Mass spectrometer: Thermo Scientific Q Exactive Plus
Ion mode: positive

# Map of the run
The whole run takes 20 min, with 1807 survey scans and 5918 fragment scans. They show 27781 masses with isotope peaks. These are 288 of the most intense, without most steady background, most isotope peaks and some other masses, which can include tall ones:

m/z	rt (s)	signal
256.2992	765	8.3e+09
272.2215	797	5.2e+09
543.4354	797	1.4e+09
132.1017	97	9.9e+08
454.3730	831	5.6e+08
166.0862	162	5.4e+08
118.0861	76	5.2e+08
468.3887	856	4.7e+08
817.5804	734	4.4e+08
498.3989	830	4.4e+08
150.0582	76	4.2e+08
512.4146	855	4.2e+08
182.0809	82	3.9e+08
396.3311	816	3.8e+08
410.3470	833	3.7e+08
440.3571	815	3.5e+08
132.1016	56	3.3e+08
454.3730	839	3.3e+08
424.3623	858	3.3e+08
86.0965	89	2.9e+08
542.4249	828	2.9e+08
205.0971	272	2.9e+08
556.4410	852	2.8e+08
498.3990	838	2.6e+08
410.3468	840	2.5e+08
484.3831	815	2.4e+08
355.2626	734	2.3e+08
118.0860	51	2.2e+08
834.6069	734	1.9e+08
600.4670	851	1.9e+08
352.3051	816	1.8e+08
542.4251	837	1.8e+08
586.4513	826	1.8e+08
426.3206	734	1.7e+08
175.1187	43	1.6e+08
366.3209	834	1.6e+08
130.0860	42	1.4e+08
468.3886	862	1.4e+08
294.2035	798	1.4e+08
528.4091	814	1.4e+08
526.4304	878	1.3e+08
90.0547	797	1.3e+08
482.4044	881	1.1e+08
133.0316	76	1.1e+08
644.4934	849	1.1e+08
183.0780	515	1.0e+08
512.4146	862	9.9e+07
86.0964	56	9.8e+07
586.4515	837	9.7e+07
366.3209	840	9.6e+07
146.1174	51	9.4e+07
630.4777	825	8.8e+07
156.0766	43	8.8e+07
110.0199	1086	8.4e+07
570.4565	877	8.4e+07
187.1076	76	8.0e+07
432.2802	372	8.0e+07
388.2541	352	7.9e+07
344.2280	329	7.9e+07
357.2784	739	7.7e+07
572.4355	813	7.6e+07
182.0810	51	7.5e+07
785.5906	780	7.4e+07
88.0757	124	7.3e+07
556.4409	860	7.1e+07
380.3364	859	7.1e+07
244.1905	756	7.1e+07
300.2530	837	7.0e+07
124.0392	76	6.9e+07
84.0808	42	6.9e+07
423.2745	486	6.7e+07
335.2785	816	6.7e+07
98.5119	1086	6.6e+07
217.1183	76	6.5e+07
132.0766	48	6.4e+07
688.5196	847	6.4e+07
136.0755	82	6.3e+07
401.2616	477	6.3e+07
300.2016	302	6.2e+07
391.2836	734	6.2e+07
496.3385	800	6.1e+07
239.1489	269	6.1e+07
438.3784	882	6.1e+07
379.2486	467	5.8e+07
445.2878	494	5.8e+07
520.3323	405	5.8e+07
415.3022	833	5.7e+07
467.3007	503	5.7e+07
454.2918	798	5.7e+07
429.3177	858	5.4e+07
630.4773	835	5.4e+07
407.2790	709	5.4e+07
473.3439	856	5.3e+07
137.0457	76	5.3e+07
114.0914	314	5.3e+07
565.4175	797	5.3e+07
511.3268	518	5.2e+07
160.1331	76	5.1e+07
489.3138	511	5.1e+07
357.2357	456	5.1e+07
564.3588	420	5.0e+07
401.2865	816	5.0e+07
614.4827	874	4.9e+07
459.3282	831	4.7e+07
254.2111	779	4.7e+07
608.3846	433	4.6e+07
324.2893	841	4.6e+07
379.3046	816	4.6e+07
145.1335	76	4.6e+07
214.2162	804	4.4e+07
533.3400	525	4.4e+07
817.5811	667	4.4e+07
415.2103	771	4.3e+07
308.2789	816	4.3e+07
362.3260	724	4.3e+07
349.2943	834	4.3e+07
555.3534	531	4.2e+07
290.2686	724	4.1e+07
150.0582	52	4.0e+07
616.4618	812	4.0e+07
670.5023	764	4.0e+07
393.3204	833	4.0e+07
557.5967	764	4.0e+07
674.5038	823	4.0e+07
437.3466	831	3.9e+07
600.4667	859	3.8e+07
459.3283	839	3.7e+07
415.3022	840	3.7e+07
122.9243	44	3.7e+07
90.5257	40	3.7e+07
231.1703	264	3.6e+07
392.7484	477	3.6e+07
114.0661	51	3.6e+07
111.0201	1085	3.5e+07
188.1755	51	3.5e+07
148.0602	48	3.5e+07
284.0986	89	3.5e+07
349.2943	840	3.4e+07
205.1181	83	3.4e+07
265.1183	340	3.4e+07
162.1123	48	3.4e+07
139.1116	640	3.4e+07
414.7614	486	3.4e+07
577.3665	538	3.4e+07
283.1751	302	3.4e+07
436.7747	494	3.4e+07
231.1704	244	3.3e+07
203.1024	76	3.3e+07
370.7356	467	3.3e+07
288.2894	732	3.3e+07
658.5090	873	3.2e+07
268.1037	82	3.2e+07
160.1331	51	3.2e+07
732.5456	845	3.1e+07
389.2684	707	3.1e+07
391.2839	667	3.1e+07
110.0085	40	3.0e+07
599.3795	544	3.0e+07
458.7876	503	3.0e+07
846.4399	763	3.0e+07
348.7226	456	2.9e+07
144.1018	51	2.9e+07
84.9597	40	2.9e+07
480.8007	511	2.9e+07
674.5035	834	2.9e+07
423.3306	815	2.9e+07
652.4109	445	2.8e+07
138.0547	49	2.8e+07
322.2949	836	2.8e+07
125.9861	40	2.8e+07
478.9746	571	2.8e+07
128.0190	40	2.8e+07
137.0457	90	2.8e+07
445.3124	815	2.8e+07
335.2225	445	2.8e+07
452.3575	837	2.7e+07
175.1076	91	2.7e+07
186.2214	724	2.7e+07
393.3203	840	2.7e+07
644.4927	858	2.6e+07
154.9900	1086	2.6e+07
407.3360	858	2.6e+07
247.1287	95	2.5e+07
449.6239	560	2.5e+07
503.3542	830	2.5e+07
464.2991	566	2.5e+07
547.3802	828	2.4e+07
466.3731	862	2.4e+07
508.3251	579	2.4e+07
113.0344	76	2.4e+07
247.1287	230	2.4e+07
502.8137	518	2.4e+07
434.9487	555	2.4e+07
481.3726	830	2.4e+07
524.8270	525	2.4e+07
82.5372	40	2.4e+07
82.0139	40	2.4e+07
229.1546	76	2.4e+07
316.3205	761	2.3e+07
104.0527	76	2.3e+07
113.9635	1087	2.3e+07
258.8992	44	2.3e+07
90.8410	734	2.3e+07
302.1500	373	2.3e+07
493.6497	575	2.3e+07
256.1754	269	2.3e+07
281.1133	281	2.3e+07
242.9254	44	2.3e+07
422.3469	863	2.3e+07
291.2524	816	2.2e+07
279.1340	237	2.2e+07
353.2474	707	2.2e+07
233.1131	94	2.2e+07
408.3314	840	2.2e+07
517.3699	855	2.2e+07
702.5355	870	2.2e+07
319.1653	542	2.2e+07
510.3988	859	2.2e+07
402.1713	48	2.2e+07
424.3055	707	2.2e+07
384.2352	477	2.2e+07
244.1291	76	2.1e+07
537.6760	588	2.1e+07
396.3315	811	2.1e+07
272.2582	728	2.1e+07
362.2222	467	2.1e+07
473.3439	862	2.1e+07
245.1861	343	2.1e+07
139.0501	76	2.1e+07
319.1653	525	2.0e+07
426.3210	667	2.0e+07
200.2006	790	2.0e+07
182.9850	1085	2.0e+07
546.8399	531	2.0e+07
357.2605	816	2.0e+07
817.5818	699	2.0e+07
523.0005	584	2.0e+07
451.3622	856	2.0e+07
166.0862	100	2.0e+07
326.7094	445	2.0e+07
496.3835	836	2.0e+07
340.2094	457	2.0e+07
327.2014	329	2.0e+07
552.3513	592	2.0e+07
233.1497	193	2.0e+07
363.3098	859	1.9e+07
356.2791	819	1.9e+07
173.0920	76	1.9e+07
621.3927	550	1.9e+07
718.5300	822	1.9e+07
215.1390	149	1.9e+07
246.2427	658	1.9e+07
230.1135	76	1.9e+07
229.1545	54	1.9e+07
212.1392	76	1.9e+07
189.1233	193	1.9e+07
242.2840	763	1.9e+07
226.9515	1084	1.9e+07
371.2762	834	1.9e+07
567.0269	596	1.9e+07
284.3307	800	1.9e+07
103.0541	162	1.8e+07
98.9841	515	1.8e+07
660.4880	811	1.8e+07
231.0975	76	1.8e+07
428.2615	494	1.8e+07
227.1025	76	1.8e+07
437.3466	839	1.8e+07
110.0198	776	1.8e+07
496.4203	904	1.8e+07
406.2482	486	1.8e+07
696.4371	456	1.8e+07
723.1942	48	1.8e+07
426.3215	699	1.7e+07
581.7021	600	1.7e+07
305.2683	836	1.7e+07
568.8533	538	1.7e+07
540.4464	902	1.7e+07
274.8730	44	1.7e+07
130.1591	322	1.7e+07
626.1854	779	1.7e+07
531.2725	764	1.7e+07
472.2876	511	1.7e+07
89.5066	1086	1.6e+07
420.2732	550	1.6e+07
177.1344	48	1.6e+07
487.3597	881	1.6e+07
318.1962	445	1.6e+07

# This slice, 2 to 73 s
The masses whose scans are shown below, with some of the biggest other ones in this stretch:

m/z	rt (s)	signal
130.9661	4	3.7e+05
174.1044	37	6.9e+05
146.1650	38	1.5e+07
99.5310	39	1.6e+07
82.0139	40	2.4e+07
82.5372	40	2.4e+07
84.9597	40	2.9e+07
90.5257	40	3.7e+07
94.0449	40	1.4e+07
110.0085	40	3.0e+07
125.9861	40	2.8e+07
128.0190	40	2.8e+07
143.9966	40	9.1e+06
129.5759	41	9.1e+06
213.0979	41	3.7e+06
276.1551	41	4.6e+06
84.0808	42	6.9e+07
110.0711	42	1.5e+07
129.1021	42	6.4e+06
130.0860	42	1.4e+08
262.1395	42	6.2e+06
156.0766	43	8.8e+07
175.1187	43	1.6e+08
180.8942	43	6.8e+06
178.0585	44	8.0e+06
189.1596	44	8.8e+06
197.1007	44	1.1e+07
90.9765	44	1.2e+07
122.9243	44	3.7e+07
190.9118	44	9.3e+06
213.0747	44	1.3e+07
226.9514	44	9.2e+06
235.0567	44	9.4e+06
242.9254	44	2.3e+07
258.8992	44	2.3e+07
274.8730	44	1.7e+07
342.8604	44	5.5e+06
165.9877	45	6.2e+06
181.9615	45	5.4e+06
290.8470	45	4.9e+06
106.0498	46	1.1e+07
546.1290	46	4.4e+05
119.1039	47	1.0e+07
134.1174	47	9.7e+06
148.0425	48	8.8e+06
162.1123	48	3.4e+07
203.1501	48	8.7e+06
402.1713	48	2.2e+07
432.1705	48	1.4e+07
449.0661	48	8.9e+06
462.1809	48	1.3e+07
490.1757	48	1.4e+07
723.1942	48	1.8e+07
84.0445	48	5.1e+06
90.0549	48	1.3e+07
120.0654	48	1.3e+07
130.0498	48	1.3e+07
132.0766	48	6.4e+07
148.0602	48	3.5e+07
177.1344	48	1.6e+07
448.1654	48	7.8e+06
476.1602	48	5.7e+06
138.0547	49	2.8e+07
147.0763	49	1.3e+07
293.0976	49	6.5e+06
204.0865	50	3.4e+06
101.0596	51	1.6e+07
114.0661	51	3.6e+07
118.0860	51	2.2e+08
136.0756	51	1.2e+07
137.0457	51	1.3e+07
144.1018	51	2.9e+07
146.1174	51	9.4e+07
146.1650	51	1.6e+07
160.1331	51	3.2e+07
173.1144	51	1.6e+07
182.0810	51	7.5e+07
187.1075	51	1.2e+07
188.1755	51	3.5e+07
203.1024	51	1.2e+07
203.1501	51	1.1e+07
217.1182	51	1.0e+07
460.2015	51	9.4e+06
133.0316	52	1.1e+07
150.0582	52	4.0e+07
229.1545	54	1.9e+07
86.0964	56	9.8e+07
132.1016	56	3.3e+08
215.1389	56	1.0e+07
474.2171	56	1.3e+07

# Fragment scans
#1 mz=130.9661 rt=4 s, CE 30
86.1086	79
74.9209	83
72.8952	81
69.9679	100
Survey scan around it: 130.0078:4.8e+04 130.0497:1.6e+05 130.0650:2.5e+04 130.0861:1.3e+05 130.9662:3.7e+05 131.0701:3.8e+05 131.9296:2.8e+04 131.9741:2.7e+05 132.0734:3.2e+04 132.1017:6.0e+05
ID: Reads as inorganic or metal-containing ion. The spectrum may be mixed.

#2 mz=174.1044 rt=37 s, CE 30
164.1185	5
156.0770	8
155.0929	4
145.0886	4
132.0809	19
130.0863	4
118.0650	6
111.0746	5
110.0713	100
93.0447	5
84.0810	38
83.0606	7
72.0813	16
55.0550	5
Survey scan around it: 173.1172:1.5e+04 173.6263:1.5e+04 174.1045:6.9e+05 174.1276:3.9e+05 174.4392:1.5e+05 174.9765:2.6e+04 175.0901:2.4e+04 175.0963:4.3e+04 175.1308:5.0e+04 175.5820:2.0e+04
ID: Low-mass fragments fit 132.0809 C9H10N+, 118.0650 C8H8N+, 93.0447 C5H5N2+, 84.0810 C5H10N+, 83.0606 C4H7N2+, 72.0813 C4H10N+. No confident formula. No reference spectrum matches.

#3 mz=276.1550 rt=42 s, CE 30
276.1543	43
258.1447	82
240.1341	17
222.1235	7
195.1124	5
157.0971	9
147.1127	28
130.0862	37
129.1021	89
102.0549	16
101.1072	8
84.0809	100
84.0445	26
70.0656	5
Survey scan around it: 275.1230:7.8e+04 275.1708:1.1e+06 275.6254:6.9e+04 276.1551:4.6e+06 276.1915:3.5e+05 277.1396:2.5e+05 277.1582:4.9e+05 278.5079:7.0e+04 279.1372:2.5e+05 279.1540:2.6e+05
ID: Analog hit: Alpha-Aspartyl-lysine | NCCCCC(NC(=O)C(N)CC(=O)O)C(=O)O | [M+H]+ | delta +14.0157 | +CH2. 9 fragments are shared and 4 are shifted. So [M+H]+ of C11H21N3O5. The scaffold is a hypothesis.
Peaks:
- 276.1543 precursor
- 258.1447 C11H20N3O4+ (loss of H2O)
- 240.1341 C11H18N3O3+ (loss of 2 H2O)
- 157.0971 C7H13N2O2+
- 147.1127 C6H15N2O2+
- 130.0862 C6H12NO2+
- 129.1021 C6H13N2O+
- 102.0549 C4H8NO2+
- 101.1072 C5H13N2+
- 84.0809 C5H10N+

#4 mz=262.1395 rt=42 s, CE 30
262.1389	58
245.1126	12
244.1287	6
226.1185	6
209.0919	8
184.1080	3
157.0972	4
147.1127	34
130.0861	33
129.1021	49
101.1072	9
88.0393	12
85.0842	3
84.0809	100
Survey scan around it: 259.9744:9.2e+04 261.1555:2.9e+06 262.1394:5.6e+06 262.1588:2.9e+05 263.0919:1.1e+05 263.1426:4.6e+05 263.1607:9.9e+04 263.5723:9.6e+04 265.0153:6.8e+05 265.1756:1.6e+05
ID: C10H20N3O5+; most likely C10H19N3O5 as [M+H]+. No structure assigned. Class: Carboxylic acids and derivatives.
Candidates for C10H19N3O5 [M+H]+, with the chance of each:
- Aspartylysine, NCCCCC(NC(=O)CC(N)C(=O)O)C(=O)O: 0.48
- Alpha-Aspartyl-lysine, NCCCCC(NC(=O)C(N)CC(=O)O)C(=O)O: 0.03
- other: 0.49
Peaks:
- 262.1389 precursor
- 245.1126 C10H17N2O5+ (loss of NH3)
- 244.1287 C10H18N3O4+ (loss of H2O)
- 226.1185 C10H16N3O3+ (loss of 2 H2O)
- 209.0919 C10H13N2O3+ (loss of 2 H2O + NH3)
- 147.1127 C6H15N2O2+
- 130.0861 C6H12NO2+
- 129.1021 C6H13N2O+
- 101.1072 C5H13N2+
- 88.0393 C3H6NO2+
- 84.0809 C5H10N+

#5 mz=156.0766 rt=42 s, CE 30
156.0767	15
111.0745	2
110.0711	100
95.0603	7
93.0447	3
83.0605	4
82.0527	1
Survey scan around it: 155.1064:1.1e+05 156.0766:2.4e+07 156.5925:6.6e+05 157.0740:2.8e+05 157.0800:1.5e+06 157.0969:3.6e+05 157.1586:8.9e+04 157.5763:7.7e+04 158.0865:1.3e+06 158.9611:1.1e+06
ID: [M+H]+ of histidine (C6H9N3O2); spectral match. c1nc(CC(N)C(=O)O)c[nH]1. Class: Organic acids and derivatives > Carboxylic acids and derivatives.
Peaks:
- 156.0767 precursor
- 110.0711 C5H8N3+ histidine immonium
- 95.0603 C5H7N2+ (loss of CH3NO2)
- 93.0447 C5H5N2+ (loss of CH5NO2)
- 83.0605 C4H7N2+ (piece *Cc1c[nH]cn1)

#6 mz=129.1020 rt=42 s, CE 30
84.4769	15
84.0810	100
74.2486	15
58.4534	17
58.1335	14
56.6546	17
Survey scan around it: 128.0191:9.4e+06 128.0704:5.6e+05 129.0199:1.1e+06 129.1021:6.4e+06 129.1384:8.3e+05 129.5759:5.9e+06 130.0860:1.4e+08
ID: Appears at about the same time as scan 3, which has this ion among its fragments, so it may be a piece broken off in the ion source. Going by this scan only: Best ion formula, uncertain: C6H13N2O+. May be an in-source fragment. The spectrum may be mixed.
Peaks:
- 84.0810 C5H10N+ (loss of CH3NO)

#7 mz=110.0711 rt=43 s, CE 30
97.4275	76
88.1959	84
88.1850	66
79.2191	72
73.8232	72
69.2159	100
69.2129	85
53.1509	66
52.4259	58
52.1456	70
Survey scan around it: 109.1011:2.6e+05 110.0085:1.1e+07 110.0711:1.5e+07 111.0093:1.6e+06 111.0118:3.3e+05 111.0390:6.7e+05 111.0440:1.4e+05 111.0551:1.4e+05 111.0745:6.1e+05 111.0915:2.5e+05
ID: Appears at about the same time as scan 5, which has this ion among its fragments, so it may be a piece formed before the scan. Going by this scan only: Ion formula C5H8N3+; adduct and structure open. May be an in-source fragment. Much of the strong signal is not assigned to this ion.

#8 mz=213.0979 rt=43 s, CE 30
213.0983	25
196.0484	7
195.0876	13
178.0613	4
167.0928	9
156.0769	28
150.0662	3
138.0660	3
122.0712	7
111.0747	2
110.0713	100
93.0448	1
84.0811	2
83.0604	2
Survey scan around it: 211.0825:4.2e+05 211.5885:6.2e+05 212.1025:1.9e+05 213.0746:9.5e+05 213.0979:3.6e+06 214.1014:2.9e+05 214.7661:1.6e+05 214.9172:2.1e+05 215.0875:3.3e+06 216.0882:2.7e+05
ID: Likely Gly-his, NCC(=O)NC(Cc1cnc[nH]1)C(=O)O or a close isomer (C8H12N4O3, [M+H]+). Class: Carboxylic acids and derivatives.
Peaks:
- 213.0983 precursor
- 195.0876 C8H11N4O2+ (loss of H2O)
- 178.0613 C8H8N3O2+ (loss of H2O + NH3)
- 167.0928 C7H11N4O+ (loss of CH2O2)
- 156.0769 C6H10N3O2+ (loss of C2H3NO)
- 122.0712 C6H8N3+ (loss of C2H5NO3)
- 110.0713 C5H8N3+

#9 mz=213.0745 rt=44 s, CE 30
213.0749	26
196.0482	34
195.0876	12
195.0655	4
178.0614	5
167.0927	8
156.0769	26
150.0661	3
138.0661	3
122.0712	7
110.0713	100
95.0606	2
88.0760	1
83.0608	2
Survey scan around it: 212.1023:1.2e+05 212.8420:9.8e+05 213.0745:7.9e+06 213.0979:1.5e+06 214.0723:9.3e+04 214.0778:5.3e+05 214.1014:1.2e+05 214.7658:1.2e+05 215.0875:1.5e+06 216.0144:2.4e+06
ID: [M+K]+ of C6H14N4O2; best candidate, uncertain: Arginine, NC(N)=NCCCC(N)C(=O)O. Class: Carboxylic acids and derivatives. This ion alone may not settle the call.
Peaks:
- 213.0749 precursor
- 196.0482 C6H11KN3O2+ (loss of NH3)
- 156.0769 C6H10N3O2+
- 122.0712 C6H8N3+
- 110.0713 C5H8N3+

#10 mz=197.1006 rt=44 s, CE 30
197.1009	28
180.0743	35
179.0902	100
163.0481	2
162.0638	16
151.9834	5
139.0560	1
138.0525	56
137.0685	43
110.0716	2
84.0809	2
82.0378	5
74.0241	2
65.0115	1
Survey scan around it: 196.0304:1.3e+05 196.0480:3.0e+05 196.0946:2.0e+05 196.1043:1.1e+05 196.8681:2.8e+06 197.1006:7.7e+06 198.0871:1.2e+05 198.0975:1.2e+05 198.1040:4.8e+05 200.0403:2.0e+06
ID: Appears at about the same time as scan 9, and the two masses fit one molecule, C6H14N4O2, as [M+K]+ there and [M+Na]+ here. Neutral formula C6H14N4O2 ([M+Na]+); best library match Arginine, SMILES N=C(N)NCCCC(N)C(=O)O. Class: Carboxylic acids and derivatives.
Peaks:
- 197.1009 precursor
- 180.0743 C6H11N3NaO2+ (loss of NH3)
- 179.0902 C6H12N4NaO+ (loss of H2O)
- 138.0525 C5H9NNaO2+ (loss of CH5N3)
- 137.0685 C5H10N2NaO+ (loss of CH4N2O)
- 110.0716 C5H8N3+

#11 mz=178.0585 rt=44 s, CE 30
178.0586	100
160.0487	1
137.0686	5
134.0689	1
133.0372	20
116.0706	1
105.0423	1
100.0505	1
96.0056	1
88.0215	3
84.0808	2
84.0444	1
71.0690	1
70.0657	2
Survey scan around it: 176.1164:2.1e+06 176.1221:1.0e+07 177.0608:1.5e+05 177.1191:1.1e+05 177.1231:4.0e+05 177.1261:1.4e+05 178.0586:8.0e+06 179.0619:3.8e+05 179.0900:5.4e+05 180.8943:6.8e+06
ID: Elutes with scan 5, and the two masses fit one molecule, C6H9N3O2, as [M+H]+ there and [M+Na]+ here. That would make the ion C6H9N3NaO2+.
Candidates for C6H9N3O2 [M+Na]+, with the chance of each:
- histidine, NC(Cc1c[nH]cn1)C(=O)O: 0.25
- other: 0.75
Peaks:
- 178.0586 precursor
- 160.0487 C6H7N3NaO+ (loss of H2O)
- 134.0689 C5H9N3Na+ (loss of CO2)
- 133.0372 C5H6N2NaO+ (loss of CH3NO)
- 105.0423 C4H6N2Na+ (loss of C2H3NO2)
- 100.0505 C3H6N3O+ (loss of C3H3NaO)
- 96.0056 C2H3NNaO2+ (loss of C4H6N2)
- 84.0444 C4H6NO+ (loss of C2H3N2NaO)
- 70.0657 C4H8N+

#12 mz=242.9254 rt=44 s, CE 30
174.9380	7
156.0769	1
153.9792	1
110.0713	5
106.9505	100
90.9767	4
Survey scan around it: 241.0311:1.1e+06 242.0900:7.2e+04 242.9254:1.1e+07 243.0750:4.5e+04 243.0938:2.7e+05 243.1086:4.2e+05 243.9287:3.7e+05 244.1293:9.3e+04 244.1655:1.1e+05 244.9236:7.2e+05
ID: Reads as inorganic or metal-containing ion.

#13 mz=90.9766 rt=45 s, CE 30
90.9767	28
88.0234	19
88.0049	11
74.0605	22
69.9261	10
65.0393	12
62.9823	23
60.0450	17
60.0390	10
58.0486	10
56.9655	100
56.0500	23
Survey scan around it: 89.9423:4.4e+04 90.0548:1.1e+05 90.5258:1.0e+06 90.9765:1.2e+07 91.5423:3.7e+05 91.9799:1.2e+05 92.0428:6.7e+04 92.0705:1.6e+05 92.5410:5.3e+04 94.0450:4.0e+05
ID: Reads as salt cluster ion.

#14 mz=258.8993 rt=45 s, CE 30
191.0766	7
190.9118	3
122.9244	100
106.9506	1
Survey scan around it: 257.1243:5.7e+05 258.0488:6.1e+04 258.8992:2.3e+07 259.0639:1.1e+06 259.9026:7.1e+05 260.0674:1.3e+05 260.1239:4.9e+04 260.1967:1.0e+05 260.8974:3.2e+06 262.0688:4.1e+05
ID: Likely salt cluster ion: C3H3O6Na2K2+.

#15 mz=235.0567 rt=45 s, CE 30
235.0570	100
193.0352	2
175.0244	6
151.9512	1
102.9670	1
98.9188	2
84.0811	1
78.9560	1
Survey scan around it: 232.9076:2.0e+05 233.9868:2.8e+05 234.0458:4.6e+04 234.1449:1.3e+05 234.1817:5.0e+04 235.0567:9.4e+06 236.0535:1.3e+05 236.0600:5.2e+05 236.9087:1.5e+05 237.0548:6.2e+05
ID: Ion formula C6H13KN4NaO2+; adduct and structure open. This ion alone may not settle the call.
Peaks:
- 235.0570 precursor
- 193.0352 C5H11KN2NaO2+ (loss of CH2N2)
- 175.0244 C5H9KN2NaO+ (loss of CH4N2O)
- 84.0811 C5H10N+

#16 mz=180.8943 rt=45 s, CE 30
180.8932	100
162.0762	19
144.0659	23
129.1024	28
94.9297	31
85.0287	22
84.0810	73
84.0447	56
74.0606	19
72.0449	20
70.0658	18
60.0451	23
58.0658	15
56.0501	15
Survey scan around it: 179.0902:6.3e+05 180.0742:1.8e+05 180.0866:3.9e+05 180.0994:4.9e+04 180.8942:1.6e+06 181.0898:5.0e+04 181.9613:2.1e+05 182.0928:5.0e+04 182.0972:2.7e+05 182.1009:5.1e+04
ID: No confident formula. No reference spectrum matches.

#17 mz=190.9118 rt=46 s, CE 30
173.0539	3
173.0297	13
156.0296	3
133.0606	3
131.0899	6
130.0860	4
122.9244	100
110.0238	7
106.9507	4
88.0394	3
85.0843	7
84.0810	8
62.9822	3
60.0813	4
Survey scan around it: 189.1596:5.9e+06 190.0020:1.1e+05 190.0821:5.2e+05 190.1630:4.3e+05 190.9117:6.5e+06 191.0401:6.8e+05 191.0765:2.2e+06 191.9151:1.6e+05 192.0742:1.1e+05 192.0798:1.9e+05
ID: Likely salt cluster ion: C2H2O4NaK2+.

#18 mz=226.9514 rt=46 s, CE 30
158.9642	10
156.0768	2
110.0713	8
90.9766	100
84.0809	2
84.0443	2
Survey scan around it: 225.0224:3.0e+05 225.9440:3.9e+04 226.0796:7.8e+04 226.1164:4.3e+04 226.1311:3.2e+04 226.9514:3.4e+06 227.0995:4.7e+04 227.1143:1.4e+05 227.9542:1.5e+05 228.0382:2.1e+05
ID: Reads as salt cluster ion.

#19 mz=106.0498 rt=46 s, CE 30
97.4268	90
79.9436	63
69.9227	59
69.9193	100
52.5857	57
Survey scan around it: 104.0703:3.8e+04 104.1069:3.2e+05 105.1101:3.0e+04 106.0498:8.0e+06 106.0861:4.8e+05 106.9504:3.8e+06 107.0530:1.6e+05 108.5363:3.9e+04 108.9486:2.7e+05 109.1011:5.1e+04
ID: Best ion formula, uncertain: C3H8NO3+. Much of the strong signal is not assigned to this ion.

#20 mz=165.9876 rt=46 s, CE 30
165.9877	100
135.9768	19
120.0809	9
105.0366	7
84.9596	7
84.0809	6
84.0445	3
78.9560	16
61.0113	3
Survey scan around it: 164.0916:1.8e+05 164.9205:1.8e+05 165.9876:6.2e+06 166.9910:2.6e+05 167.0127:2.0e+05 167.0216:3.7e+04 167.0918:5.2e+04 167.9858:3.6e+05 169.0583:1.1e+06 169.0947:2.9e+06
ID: Mass differences fit CH2O to 135.9768. No confident formula. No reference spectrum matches.

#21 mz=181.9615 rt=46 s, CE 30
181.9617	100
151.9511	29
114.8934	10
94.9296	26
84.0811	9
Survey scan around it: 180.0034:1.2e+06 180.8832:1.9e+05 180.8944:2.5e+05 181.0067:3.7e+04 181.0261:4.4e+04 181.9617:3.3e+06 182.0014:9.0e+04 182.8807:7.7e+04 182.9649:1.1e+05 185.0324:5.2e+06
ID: Reads as inorganic or metal-containing ion.

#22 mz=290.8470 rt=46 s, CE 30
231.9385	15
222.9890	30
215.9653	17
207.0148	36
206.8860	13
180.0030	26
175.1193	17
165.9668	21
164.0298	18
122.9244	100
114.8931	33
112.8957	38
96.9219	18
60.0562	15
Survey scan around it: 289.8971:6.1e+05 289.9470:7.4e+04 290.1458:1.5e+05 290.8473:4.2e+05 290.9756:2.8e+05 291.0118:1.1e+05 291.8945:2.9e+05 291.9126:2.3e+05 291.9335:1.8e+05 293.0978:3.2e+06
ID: Reads as inorganic or metal-containing ion. A better scan would help confirm this. The spectrum may be mixed.

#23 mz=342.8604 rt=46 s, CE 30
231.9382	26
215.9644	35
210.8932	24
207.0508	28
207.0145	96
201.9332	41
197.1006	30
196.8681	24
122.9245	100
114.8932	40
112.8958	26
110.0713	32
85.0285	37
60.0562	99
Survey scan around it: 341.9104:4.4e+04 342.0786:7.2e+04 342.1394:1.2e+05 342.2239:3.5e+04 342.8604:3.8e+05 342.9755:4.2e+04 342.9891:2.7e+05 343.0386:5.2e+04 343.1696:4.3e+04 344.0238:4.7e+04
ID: Low-mass fragments fit 110.0713 C5H8N3+, 85.0285 C4H5O2+. No confident formula. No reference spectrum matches. The spectrum may be mixed.

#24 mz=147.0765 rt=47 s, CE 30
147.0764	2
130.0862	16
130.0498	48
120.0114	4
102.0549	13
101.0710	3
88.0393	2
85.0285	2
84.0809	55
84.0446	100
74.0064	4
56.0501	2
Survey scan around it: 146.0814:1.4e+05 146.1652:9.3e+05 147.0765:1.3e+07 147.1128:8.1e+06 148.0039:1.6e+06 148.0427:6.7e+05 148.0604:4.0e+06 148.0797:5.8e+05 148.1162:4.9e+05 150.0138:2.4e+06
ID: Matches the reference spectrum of Glutamine. Formula C5H10N2O3, ion [M+H]+, structure O=C(O)C(N)CCC(N)=O. (Organic acids and derivatives / Carboxylic acids and derivatives).
Peaks:
- 147.0764 precursor
- 130.0498 C5H8NO3+ (loss of NH3)
- 102.0549 C4H8NO2+ (loss of CH3NO)
- 101.0710 C4H9N2O+ (loss of CH2O2)
- 85.0285 C4H5O2+ (loss of CH6N2O)
- 84.0446 C4H6NO+ (loss of CH5NO2)
- 56.0501 C3H6N+ (loss of C2H5NO3)

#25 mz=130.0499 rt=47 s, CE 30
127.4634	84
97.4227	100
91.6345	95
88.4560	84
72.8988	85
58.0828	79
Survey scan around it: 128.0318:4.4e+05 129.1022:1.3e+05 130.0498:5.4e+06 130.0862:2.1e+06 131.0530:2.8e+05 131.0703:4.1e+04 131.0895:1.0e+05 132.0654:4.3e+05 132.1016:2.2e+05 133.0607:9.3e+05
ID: Comes out with scan 24, and the two masses fit one molecule, C5H10N2O3, as [M+H]+ there and [M+H-NH3]+ here. The ion is then C5H8NO3+.

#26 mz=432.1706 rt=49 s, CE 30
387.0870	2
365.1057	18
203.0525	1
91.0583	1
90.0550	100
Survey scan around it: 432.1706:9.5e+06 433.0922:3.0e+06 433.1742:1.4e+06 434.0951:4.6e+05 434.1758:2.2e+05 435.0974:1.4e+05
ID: Low-mass fragments fit 90.0550 C3H8NO2+. Tentative formulas, best first: C28H22N3O2+, score 0.36. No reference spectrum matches.

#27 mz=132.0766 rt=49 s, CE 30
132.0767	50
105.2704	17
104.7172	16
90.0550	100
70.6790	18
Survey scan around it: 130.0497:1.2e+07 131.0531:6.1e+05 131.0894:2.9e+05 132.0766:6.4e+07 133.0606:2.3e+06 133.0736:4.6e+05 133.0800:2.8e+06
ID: C4H10N3O2+; most likely C4H9N3O2 as [M+H]+. No structure assigned. Class: Carboxylic acids and derivatives. A better scan would help confirm this.
Candidates for C4H9N3O2 [M+H]+, with the chance of each:
- Creatine, CN(CC(=O)O)C(=N)N: 0.31
- 2-carbamimidamidopropanoic acid, CC(NC(=N)N)C(=O)O: 0.03
- other: 0.66
Peaks:
- 132.0767 precursor
- 90.0550 C3H8NO2+ (loss of CH2N2)

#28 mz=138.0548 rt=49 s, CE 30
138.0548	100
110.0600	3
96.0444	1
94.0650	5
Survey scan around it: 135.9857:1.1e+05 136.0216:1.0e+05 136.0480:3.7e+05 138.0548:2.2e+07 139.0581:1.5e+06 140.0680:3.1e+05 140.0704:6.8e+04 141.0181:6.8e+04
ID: Ion formula C7H8NO2+; adduct and structure open.
Peaks:
- 138.0548 precursor
- 110.0600 C6H8NO+ (loss of CO)
- 96.0444 C5H6NO+ (loss of C2H2O)
- 94.0650 C6H8N+ (loss of CO2)

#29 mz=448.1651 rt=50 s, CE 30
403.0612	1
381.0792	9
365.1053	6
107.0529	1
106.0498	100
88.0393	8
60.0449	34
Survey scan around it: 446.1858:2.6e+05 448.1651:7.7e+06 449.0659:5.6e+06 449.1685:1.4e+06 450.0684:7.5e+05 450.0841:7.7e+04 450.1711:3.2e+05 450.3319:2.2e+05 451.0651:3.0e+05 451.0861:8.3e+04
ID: Low-mass fragments fit 106.0498 C3H8NO3+, 88.0393 C3H6NO2+, 60.0449 C2H6NO+. Tentative formulas, best first: C28H22N3O3+, score 0.36. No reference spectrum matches.

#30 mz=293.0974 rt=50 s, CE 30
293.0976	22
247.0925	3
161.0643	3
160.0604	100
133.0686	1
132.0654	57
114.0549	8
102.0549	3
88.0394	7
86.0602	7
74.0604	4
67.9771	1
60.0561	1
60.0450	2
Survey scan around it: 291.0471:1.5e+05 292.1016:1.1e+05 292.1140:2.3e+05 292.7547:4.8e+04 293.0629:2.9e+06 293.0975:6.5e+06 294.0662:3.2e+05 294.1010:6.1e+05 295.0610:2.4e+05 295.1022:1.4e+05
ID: EDTA, C10H16N2O8, [M+H]+, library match (level 2). SMILES O=C(O)CN(CCN(CC(=O)O)CC(=O)O)CC(=O)O. (Organic acids and derivatives > Carboxylic acids and derivatives).
Peaks:
- 293.0976 precursor
- 247.0925 C9H15N2O6+ (loss of CH2O2)
- 160.0604 C6H10NO4+ (piece *CCN(CC(=O)O)CC(=O)O)
- 132.0654 C5H10NO3+
- 114.0549 C5H8NO2+
- 102.0549 C4H8NO2+
- 88.0394 C3H6NO2+
- 86.0602 C4H8NO+
- 74.0604 C3H8NO+
- 60.0450 C2H6NO+

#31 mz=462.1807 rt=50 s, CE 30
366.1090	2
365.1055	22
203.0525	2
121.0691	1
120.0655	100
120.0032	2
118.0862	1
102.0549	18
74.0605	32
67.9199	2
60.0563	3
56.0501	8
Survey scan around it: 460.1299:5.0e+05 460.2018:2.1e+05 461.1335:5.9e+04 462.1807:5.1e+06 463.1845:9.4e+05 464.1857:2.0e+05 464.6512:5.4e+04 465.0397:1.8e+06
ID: Low-mass fragments fit 120.0655 C4H10NO3+, 102.0549 C4H8NO2+, 74.0605 C3H8NO+, 56.0501 C3H6N+. Tentative formulas, best first: C29H24N3O3+, score 0.38. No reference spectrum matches.

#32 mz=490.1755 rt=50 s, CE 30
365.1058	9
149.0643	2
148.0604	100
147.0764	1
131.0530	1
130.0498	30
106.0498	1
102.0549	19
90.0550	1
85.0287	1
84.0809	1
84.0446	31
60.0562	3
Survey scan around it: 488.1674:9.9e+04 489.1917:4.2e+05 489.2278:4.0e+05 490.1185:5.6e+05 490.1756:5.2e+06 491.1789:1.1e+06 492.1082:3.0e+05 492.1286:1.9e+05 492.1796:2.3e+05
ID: Likely magnesium adduct ion: MgC17H30N4O11+.

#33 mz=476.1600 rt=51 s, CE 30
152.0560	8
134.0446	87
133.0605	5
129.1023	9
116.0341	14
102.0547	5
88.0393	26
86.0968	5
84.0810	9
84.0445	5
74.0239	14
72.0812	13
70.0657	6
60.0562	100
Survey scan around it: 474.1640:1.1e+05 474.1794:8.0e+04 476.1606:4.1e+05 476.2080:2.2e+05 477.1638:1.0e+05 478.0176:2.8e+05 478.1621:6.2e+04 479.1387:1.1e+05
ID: Low-mass fragments fit 129.1023 C6H13N2O+, 116.0341 C4H6NO3+, 102.0547 C4H8NO2+, 88.0393 C3H6NO2+, 84.0810 C5H10N+, 84.0445 C4H6NO+, 74.0239 C2H4NO2+, 72.0812 C4H10N+, 70.0657 C4H8N+. Tentative formulas, best first: C21H26N5O6S+, score 0.14. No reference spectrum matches.

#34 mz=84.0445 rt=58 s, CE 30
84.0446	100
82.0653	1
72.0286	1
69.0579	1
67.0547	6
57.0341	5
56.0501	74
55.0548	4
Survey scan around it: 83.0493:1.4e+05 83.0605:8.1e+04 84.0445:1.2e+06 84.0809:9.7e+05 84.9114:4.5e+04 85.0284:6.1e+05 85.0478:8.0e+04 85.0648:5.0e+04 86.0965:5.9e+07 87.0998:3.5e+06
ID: Ion formula C4H6NO+; adduct and structure open. May be an in-source fragment.
Peaks:
- 84.0446 precursor
- 57.0341 C3H5O+ (loss of HCN)
- 56.0501 C3H6N+ (loss of CO)

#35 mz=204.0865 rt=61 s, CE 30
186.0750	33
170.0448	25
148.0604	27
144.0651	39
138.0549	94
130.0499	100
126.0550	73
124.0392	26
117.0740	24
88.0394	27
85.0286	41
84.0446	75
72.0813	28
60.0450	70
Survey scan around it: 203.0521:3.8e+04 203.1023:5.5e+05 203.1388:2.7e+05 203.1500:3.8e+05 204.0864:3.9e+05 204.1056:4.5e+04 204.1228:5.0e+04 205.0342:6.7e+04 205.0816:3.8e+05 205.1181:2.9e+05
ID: Ion formula C8H14NO5+; adduct and structure open.
Candidates for C8H13NO5 [M+H]+, with the chance of each:
- 2-(propanoylamino)pentanedioic acid, CCC(=O)NC(CCC(=O)O)C(=O)O: 0.18
- other: 0.82
Peaks:
- 170.0448 C7H8NO4+
- 148.0604 C5H10NO4+ (loss of C3H4O)
- 144.0651 C6H10NO3+ (loss of C2H4O2)
- 138.0549 C7H8NO2+
- 130.0499 C5H8NO3+ (loss of C3H6O2)
- 126.0550 C6H8NO2+ (loss of C2H6O3)
- 124.0392 C6H6NO2+
- 88.0394 C3H6NO2+
- 85.0286 C4H5O2+
- 84.0446 C4H6NO+
- 72.0813 C4H10N+
- 60.0450 C2H6NO+

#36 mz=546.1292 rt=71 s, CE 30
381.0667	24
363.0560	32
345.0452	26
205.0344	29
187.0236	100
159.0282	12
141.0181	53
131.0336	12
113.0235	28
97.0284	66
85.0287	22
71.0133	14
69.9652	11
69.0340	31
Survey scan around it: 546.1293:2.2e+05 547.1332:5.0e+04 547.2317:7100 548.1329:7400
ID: C18H28NO18+; most likely C18H24O18 as [M+NH4]+. No structure assigned. Class: Organooxygen compounds.
Peaks:
- 381.0667 C13H17O13+
- 363.0560 C13H15O12+
- 205.0344 C7H9O7+
- 187.0236 C7H7O6+
- 159.0282 C6H7O5+
- 141.0181 C6H5O4+
- 131.0336 C5H7O4+
- 113.0235 C5H5O3+
- 97.0284 C5H5O2+
- 85.0287 C4H5O2+
- 71.0133 C3H3O2+
- 69.0340 C4H5O+

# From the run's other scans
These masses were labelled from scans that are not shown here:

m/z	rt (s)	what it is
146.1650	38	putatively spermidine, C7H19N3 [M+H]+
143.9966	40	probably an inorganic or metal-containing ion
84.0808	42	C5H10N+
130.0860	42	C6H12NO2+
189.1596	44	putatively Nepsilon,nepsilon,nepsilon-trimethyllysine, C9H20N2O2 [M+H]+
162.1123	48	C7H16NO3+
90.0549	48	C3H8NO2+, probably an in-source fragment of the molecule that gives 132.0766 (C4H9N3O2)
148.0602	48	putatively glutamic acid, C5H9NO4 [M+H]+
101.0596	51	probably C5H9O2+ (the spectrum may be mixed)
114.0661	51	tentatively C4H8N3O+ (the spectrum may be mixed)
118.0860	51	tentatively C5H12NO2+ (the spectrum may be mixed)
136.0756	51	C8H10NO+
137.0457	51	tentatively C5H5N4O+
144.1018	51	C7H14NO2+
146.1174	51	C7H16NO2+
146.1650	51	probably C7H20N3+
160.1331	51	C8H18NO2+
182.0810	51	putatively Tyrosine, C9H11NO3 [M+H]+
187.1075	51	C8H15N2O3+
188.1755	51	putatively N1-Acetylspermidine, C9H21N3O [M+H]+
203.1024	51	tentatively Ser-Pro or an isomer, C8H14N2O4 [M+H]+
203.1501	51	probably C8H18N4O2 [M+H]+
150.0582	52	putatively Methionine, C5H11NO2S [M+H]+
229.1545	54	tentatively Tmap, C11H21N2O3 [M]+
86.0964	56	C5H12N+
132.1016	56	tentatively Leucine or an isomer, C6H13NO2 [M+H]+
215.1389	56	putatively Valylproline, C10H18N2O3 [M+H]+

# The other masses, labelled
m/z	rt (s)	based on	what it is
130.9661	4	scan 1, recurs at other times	probably an inorganic or metal-containing ion (perhaps background, or a peak's tail)
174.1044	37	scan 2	unknown
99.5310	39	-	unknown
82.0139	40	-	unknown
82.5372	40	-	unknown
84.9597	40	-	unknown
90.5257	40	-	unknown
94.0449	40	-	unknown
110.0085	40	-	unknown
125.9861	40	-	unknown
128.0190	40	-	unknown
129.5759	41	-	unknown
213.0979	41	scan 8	likely Gly-his or an isomer, C8H12N4O3 [M+H]+
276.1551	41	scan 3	probably C11H21N3O5 [M+H]+
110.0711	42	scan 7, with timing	C5H8N3+, probably an in-source fragment of the molecule that gives 156.0766 (putatively histidine)
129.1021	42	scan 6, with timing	C6H13N2O+, probably an in-source fragment of the molecule that gives 262.1395 (C10H19N3O5)
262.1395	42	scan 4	probably C10H19N3O5 [M+H]+
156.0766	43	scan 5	putatively histidine, C6H9N3O2 [M+H]+
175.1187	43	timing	probably [M+H]+ of the molecule that gives 197.1007 (putatively Arginine)
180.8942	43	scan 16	unknown
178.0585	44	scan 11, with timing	probably [M+Na]+ of the molecule that gives 156.0766 (putatively histidine)
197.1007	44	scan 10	putatively Arginine, C6H14N4O2 [M+Na]+
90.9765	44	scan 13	probably a salt cluster ion
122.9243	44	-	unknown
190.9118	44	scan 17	probably a salt cluster ion
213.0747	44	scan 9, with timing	probably [M+K]+ of the molecule that gives 197.1007 (putatively Arginine)
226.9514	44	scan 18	probably a salt cluster ion
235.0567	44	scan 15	probably C6H13KN4NaO2+
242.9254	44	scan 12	probably an inorganic or metal-containing ion
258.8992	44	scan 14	probably a salt cluster ion
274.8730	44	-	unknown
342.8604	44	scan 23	unknown
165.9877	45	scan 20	unknown
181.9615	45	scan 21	probably an inorganic or metal-containing ion
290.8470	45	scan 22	probably an inorganic or metal-containing ion
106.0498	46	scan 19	tentatively C3H8NO3+ (the spectrum may be mixed)
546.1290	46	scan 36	probably C18H24O18 [M+NH4]+
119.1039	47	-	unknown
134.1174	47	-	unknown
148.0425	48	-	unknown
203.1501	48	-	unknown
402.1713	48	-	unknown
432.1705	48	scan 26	unknown
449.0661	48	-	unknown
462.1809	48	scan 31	unknown
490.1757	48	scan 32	probably a magnesium adduct ion
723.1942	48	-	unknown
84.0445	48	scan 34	C4H6NO+
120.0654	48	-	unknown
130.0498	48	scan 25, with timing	probably [M+H-NH3]+ of the molecule that gives 147.0763 (putatively Glutamine)
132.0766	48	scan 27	probably C4H9N3O2 [M+H]+
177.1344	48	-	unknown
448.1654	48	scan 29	unknown
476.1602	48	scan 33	unknown
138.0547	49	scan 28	C7H8NO2+
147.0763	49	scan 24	putatively Glutamine, C5H10N2O3 [M+H]+
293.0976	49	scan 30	putatively EDTA, C10H16N2O8 [M+H]+, usually a lab contaminant
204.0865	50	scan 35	C8H14NO5+
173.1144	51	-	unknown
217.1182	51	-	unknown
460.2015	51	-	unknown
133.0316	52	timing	probably [M+H-NH3]+ of the molecule that gives 150.0582 (putatively Methionine)
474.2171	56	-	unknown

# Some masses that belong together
- At 42 s, 2 masses probably come from one molecule, C10H19N3O5: 262.1395 [M+H]+ and 129.1021 fragment.
- At 43 s, 3 masses probably come from one molecule, putatively histidine (C6H9N3O2): 156.0766 [M+H]+, 178.0585 [M+Na]+ and 110.0711 fragment.
- At 44 s, 3 masses probably come from one molecule, putatively Arginine (C6H14N4O2): 197.1007 [M+Na]+, 175.1187 [M+H]+ and 213.0747 [M+K]+.
- At 48 s, 2 masses probably come from one molecule, C4H9N3O2: 132.0766 [M+H]+ and 90.0549 fragment.
- At 49 s, 2 masses probably come from one molecule, putatively Glutamine (C5H10N2O3): 147.0763 [M+H]+ and 130.0498 [M+H-NH3]+.
- At 52 s, 2 masses probably come from one molecule, putatively Methionine (C5H11NO2S): 150.0582 [M+H]+ and 133.0316 [M+H-NH3]+.